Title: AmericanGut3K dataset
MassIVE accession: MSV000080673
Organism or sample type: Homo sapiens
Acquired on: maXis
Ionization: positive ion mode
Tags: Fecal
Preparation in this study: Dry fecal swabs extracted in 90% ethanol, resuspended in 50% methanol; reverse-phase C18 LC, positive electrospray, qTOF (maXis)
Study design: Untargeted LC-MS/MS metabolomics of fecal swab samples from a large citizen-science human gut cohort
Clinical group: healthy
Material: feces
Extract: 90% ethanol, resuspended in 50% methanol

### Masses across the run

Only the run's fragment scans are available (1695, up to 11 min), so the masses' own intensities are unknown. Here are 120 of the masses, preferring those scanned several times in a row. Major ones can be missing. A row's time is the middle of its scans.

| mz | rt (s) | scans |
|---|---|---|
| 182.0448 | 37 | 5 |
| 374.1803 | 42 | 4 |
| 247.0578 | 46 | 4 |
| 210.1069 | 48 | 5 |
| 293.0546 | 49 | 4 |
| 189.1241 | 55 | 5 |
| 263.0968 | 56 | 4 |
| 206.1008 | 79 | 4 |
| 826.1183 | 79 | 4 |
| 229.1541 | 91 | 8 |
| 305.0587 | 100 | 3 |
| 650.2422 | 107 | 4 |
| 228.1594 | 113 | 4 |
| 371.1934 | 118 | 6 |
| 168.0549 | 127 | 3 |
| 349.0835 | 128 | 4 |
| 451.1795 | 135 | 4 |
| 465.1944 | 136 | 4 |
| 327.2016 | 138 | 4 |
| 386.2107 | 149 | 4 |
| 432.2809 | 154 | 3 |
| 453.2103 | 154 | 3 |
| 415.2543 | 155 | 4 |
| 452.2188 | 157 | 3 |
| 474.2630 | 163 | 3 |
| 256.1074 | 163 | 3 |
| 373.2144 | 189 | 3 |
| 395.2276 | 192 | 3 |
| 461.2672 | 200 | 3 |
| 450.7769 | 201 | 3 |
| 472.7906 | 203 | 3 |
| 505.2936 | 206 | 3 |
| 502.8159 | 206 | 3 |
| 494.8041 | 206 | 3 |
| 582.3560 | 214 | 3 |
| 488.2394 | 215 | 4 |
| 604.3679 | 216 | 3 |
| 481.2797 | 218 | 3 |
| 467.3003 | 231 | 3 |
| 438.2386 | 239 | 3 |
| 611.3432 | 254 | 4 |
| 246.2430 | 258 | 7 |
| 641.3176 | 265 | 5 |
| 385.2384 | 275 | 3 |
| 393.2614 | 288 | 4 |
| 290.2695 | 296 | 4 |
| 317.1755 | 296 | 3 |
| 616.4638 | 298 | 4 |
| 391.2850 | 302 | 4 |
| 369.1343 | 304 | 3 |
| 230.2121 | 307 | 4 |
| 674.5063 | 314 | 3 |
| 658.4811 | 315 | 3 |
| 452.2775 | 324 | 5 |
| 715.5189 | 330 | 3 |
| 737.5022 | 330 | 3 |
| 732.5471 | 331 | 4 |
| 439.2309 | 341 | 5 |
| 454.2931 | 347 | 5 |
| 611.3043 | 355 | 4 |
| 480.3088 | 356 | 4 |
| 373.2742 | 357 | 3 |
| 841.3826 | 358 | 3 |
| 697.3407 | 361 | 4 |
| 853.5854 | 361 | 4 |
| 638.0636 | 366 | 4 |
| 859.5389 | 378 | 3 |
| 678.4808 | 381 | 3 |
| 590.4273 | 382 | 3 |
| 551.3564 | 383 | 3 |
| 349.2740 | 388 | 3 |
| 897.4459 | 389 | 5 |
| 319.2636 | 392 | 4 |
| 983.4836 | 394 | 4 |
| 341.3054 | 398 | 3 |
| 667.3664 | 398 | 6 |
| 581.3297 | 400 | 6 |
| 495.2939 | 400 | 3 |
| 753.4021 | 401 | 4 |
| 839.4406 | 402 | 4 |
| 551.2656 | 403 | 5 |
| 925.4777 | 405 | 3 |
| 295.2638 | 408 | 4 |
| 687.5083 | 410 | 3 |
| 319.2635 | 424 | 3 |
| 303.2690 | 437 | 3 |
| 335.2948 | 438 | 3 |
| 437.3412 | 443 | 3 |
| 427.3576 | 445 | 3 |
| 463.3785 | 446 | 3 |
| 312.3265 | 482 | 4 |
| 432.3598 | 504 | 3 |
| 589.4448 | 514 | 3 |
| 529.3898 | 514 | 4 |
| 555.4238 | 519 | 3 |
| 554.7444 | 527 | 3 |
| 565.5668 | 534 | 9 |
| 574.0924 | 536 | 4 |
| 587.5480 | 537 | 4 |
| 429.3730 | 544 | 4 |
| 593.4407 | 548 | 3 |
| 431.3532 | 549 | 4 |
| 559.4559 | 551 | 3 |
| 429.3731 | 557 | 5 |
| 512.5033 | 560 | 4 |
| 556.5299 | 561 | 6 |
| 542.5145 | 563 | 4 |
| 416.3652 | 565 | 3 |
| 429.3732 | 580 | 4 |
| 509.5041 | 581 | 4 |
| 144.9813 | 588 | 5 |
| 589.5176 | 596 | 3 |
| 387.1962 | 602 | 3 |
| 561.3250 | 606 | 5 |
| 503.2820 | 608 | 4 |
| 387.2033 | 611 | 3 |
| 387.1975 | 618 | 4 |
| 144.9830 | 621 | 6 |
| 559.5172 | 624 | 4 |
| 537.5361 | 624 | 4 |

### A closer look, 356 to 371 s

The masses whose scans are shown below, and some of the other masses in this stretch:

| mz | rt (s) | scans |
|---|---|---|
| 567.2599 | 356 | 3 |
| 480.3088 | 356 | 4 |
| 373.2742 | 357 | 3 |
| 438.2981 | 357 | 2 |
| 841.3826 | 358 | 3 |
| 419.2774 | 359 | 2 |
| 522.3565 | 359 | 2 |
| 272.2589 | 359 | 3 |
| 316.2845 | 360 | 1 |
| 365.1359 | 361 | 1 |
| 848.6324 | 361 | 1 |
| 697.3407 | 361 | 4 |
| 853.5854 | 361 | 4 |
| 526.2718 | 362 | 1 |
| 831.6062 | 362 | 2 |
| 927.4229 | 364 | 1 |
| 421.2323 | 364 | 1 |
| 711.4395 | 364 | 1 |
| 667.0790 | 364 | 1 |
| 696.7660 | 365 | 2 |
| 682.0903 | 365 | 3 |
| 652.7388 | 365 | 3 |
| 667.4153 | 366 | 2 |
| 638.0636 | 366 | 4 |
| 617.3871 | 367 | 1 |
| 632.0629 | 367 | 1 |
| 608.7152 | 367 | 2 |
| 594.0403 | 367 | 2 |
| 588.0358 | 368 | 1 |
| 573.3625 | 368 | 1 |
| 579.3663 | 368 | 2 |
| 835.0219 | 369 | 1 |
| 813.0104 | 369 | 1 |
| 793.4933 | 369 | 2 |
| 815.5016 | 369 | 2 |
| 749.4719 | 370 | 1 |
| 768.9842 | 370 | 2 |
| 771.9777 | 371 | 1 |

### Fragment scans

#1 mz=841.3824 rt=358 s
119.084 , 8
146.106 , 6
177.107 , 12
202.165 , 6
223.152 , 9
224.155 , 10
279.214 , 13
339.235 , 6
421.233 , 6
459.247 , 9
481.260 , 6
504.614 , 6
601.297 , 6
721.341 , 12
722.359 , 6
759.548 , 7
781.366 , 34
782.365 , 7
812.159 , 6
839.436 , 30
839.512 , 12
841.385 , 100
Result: Best ion formula, uncertain: C41H54N8NaO10+. This scan alone may not settle the call.
Assigned peaks: 119.084 C9H11+; 202.165 C8H20N5O+; 224.155 C17H20+•; 841.385 precursor

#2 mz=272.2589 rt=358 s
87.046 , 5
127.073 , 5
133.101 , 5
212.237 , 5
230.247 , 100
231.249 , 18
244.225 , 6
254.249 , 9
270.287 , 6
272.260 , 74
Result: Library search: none. Ranked ion formulas (unconfirmed): C16H34NO2+, score 0.91. If right, neutral C16H33NO2, [M+H]+. If C16H34NO2+: assigned product ions: 254.249 C16H32NO+, 244.225 C14H30NO2+, 230.247 C14H32NO+, 212.237 C14H30N+, 133.101 C10H13+. Mass differences fit C2H2O to 230.247.

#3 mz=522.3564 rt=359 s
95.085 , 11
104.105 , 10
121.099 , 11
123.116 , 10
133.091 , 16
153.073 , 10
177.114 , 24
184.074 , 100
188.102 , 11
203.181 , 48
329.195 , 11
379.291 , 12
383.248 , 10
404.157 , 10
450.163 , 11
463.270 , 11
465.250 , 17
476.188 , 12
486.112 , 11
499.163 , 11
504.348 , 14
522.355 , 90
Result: Fragments are those of a lysophosphatidylcholine. Mass fits LPC 18:1, C26H52NO7P, as [M+H]+.
Assigned peaks: 95.085 C7H11+; 123.116 C9H15+; 184.074 C5H15NO4P+; 522.355 precursor

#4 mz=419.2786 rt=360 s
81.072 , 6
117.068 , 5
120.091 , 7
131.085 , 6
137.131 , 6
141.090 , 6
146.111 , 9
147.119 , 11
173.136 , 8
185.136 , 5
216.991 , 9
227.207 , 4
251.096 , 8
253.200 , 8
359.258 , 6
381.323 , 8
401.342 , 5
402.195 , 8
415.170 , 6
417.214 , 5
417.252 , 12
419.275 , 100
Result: Best ion formula, uncertain: C25H39O5+.

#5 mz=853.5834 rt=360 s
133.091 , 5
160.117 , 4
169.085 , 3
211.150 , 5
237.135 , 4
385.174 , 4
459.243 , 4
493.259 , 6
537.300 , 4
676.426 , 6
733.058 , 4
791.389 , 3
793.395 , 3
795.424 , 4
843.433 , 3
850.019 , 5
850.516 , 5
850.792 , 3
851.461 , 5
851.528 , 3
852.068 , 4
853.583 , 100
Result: Best ion formula, uncertain: C42H86NaO15+. Another ion of the same compound would help confirm this.

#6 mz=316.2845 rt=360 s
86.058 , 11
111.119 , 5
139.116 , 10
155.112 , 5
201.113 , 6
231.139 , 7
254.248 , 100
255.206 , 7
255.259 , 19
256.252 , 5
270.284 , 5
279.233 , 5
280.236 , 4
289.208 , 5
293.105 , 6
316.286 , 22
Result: Ion formula C18H38NO3+; adduct and structure open.
Assigned peaks: 254.248 C16H32NO+ (loss of C2H6O2); 316.286 precursor

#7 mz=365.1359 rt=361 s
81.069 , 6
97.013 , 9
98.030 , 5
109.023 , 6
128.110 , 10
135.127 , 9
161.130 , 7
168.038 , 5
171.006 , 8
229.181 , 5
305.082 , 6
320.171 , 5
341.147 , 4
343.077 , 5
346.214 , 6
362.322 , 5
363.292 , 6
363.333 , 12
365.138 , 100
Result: Best ion formula, uncertain: C20H22NaO5+. Another ion of the same compound would help confirm this.

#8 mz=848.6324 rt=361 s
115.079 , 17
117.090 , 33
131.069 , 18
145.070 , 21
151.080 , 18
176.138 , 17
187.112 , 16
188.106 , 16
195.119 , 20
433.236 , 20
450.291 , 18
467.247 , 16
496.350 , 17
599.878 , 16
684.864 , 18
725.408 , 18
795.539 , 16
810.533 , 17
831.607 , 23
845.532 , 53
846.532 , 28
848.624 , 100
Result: Ion formula C42H90NO15+; adduct and structure open. This scan alone may not settle the call. Some main peaks are unassigned, so the spectrum may be mixed.

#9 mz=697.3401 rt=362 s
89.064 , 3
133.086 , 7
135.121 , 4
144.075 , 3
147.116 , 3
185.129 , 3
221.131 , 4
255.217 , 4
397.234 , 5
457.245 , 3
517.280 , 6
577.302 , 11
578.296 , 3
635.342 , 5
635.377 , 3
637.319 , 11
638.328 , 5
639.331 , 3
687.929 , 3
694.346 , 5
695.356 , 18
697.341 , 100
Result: Best ion formula, uncertain: C33H54NaO14+. This scan alone may not settle the call.
Assigned peaks: 133.086 C6H13O3+; 147.116 C11H15+; 221.131 C17H17+; 397.234 C23H34NaO4+; 457.245 C23H37O9+; 577.302 C31H45O10+; 578.296 C27H46O13+•; 635.342 C32H52NaO11+ (loss of CH2O3); 637.319 C31H50NaO12+ (loss of C2H4O2); 639.331 C31H52NaO12+ (loss of C2H2O2); 697.341 precursor

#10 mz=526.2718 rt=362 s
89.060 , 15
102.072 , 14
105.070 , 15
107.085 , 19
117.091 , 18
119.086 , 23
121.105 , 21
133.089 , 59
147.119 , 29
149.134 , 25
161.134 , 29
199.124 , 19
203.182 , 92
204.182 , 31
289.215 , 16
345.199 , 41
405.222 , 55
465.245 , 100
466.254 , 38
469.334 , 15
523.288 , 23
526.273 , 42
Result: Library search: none. No formula scored well. By mass alone: 117.091 C6H13O2+, 107.085 C8H11+, 105.070 C8H9+, 89.060 C4H9O2+.

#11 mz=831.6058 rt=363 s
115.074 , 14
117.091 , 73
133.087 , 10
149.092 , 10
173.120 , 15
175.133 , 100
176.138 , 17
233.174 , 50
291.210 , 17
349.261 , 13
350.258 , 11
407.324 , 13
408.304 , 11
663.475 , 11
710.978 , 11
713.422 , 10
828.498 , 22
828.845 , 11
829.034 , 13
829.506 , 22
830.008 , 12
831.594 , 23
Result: Best ion formula, uncertain: C42H87O15+.
Assigned peaks: 115.074 C6H11O2+; 117.091 C6H13O2+; 175.133 C9H19O3+; 233.174 C12H25O4+; 291.210 C22H27+; 350.258 C25H34O+•; 831.594 precursor
Candidates for C42H86O15 [M+H]+, with the chance of each: CC(O)COC(C)COC(C)COC(C)COC(C)COC(C)COC(C)COC(C)COC(C)COC(C)COC(C)COC(C)COC(C)COC(C)CO 37%; OCCCOCCCOCCCOCCCOCCCOCCCOCCCOCCCOCCCOCCCOCCCOCCCOCCCOCCCO 9%; not listed 54%

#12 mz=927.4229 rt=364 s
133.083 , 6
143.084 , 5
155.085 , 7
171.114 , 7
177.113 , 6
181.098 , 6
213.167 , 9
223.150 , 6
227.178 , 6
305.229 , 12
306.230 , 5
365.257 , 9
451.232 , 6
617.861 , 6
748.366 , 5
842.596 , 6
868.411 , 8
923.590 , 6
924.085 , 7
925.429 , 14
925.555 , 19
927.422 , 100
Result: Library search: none. No formula scored well. By mass alone: 155.085 C12H11+, 143.084 C11H11+.

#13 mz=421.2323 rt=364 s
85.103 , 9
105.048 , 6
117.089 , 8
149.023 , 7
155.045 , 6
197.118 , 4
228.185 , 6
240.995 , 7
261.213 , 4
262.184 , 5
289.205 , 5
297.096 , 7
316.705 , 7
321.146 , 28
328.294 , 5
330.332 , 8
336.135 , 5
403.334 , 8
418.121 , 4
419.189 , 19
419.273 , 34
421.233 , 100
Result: Ion formula C18H39NaO7P+; adduct and structure open. This scan alone may not settle the call.

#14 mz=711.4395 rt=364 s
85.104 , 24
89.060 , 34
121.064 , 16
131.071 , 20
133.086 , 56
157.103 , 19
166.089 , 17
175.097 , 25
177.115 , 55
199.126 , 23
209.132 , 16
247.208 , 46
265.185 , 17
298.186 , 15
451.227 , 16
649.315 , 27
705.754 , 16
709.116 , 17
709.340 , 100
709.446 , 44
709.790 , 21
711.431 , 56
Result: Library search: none. No formula scored well. By mass alone: 133.086 C6H13O3+, 89.060 C4H9O2+.

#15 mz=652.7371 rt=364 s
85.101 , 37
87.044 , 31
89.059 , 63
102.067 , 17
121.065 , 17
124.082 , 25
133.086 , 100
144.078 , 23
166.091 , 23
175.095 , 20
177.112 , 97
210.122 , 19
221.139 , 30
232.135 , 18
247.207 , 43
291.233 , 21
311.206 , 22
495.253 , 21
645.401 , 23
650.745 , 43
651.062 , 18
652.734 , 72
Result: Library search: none. No formula scored well. By mass alone: 133.086 C6H13O3+, 89.059 C4H9O2+, 87.044 C4H7O2+, 85.101 C6H13+.

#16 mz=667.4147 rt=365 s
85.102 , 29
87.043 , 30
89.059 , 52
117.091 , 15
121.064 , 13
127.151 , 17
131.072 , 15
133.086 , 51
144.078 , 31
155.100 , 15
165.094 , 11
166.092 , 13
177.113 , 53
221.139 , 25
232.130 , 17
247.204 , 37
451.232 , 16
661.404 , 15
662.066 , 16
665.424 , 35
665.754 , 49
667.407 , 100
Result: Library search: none. No formula scored well. By mass alone: 117.091 C6H13O2+, 89.059 C4H9O2+, 87.043 C4H7O2+.

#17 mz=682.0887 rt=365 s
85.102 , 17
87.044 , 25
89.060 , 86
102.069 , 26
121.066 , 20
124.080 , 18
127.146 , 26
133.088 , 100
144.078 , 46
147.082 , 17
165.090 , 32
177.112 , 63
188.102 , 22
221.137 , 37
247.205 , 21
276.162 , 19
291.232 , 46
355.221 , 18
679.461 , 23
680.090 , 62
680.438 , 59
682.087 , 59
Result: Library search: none. No formula scored well. By mass alone: 89.060 C4H9O2+, 87.044 C4H7O2+, 85.102 C6H13+.

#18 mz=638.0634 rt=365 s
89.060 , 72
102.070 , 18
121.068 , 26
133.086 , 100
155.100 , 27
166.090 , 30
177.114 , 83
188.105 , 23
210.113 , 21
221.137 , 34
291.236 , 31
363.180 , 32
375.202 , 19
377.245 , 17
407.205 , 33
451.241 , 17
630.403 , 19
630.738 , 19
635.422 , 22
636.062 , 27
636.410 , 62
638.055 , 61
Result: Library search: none. No formula scored well. By mass alone: 133.086 C6H13O3+, 89.060 C4H9O2+.

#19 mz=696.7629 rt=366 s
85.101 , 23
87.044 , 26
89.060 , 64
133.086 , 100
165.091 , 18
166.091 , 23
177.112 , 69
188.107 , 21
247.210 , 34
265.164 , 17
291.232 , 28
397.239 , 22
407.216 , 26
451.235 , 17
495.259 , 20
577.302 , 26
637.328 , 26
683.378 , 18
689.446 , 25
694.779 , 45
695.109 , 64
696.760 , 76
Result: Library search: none. No formula scored well. By mass alone: 133.086 C6H13O3+, 89.060 C4H9O2+, 87.044 C4H7O2+, 85.101 C6H13+.

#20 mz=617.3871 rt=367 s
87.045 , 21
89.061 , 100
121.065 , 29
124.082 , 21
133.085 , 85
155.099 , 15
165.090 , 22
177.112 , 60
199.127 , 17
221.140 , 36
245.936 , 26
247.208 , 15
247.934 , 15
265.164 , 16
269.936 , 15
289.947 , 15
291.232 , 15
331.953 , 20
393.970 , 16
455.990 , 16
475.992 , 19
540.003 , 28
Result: Best ion formula, uncertain: C30H58NaO11+. The call may need more than this one scan.

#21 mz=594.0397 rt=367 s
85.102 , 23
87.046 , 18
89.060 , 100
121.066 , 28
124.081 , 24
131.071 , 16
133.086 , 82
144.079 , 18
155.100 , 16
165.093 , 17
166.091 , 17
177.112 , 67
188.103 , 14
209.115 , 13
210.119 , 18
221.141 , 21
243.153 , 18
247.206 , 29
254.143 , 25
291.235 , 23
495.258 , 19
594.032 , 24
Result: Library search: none. No formula scored well. By mass alone: 89.060 C4H9O2+, 85.102 C6H13+.

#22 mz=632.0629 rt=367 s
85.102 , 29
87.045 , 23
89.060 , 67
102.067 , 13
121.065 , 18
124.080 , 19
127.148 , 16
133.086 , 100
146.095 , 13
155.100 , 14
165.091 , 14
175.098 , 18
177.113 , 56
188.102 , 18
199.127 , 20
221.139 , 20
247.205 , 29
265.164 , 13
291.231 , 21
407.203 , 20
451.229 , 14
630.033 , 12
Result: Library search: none. No formula scored well. By mass alone: 165.091 C10H13O2+, 133.086 C6H13O3+, 127.148 C9H19+, 89.060 C4H9O2+, 85.102 C6H13+.

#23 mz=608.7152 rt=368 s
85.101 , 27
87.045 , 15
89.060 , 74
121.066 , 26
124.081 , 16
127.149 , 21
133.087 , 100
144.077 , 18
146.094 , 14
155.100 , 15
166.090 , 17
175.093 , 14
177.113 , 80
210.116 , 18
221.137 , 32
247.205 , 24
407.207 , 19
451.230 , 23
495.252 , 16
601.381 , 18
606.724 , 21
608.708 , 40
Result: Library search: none. No formula scored well. By mass alone: 133.087 C6H13O3+, 89.060 C4H9O2+, 87.045 C4H7O2+, 85.101 C6H13+.

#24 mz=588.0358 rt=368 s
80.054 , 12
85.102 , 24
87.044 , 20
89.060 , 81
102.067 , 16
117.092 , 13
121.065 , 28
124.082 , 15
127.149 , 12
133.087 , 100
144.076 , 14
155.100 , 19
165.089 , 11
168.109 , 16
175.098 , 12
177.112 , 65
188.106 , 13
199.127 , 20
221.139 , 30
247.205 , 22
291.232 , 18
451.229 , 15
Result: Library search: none. No formula scored well. By mass alone: 144.076 C5H10N3O2+, 127.149 C9H19+, 121.065 C8H9O+, 117.092 C6H13O2+, 89.060 C4H9O2+, 87.044 C4H7O2+, 85.102 C6H13+.

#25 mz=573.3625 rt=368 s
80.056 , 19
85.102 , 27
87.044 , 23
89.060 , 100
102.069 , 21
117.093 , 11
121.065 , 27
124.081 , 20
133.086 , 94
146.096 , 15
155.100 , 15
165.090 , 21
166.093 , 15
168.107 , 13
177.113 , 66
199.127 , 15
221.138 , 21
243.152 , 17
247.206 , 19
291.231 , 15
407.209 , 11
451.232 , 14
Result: C30H53O10+; most likely C30H52O10 as [M+H]+. No structure assigned.
Assigned peaks: 85.102 C6H13+; 87.044 C4H7O2+; 89.060 C4H9O2+; 121.065 C8H9O+; 133.086 C6H13O3+; 177.113 C8H17O4+; 221.138 C10H21O5+; 247.206 C17H27O+; 291.231 C19H31O2+

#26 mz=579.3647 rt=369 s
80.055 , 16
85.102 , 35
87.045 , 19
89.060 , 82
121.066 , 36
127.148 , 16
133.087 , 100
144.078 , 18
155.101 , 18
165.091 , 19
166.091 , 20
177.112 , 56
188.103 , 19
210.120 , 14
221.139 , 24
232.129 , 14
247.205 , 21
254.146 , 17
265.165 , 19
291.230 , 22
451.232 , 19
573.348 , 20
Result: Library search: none. No formula scored well. By mass alone: 127.148 C9H19+, 89.060 C4H9O2+, 87.045 C4H7O2+.

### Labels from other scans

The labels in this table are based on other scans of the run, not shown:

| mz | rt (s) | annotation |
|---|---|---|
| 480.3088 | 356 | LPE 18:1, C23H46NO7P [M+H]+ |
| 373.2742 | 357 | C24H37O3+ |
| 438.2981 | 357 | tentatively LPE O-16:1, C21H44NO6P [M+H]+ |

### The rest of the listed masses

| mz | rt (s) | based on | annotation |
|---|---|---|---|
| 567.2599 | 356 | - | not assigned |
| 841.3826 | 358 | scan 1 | tentatively C41H54N8NaO10+ |
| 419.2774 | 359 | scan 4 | tentatively C25H39O5+ |
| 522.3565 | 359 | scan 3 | LPC 18:1, C26H52NO7P [M+H]+ |
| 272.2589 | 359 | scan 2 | not assigned |
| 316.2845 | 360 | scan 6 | C18H38NO3+ |
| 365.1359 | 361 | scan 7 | tentatively C20H22NaO5+ |
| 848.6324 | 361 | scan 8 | probably C42H90NO15+ (the spectrum may be mixed) |
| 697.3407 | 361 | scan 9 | tentatively C33H54NaO14+ |
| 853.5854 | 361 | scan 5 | tentatively C42H86NaO15+ |
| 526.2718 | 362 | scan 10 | not assigned |
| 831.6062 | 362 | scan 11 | tentatively C42H87O15+ |
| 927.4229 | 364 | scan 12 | not assigned |
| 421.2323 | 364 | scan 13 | probably C18H39NaO7P+ |
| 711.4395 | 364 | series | probably an ethoxylated polymer, one of a series with steps of C2H4O |
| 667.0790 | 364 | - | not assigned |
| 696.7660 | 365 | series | probably an ethoxylated polymer, one of a series with steps of C2H4O |
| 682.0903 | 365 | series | probably an ethoxylated polymer, one of a series with steps of C2H4O |
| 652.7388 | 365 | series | probably an ethoxylated polymer, one of a series with steps of C2H4O |
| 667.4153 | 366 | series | probably an ethoxylated polymer, one of a series with steps of C2H4O |
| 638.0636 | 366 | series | probably an ethoxylated polymer, one of a series with steps of C2H4O |
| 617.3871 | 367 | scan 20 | tentatively C30H58NaO11+, in a PEG-type series, so probably a contaminant |
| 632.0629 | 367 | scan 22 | not assigned |
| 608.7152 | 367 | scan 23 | not assigned |
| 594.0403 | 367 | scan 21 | not assigned |
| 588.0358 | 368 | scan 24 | not assigned |
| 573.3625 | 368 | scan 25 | probably C30H52O10 [M+H]+, in a PEG-type series, so probably a contaminant |
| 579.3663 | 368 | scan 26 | not assigned |
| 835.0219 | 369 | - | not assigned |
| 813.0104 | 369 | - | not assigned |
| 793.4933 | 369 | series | probably an ethoxylated polymer, one of a series with steps of C2H4O |
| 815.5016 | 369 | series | probably an ethoxylated polymer, one of a series with steps of C2H4O |
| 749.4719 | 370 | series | probably an ethoxylated polymer, one of a series with steps of C2H4O |
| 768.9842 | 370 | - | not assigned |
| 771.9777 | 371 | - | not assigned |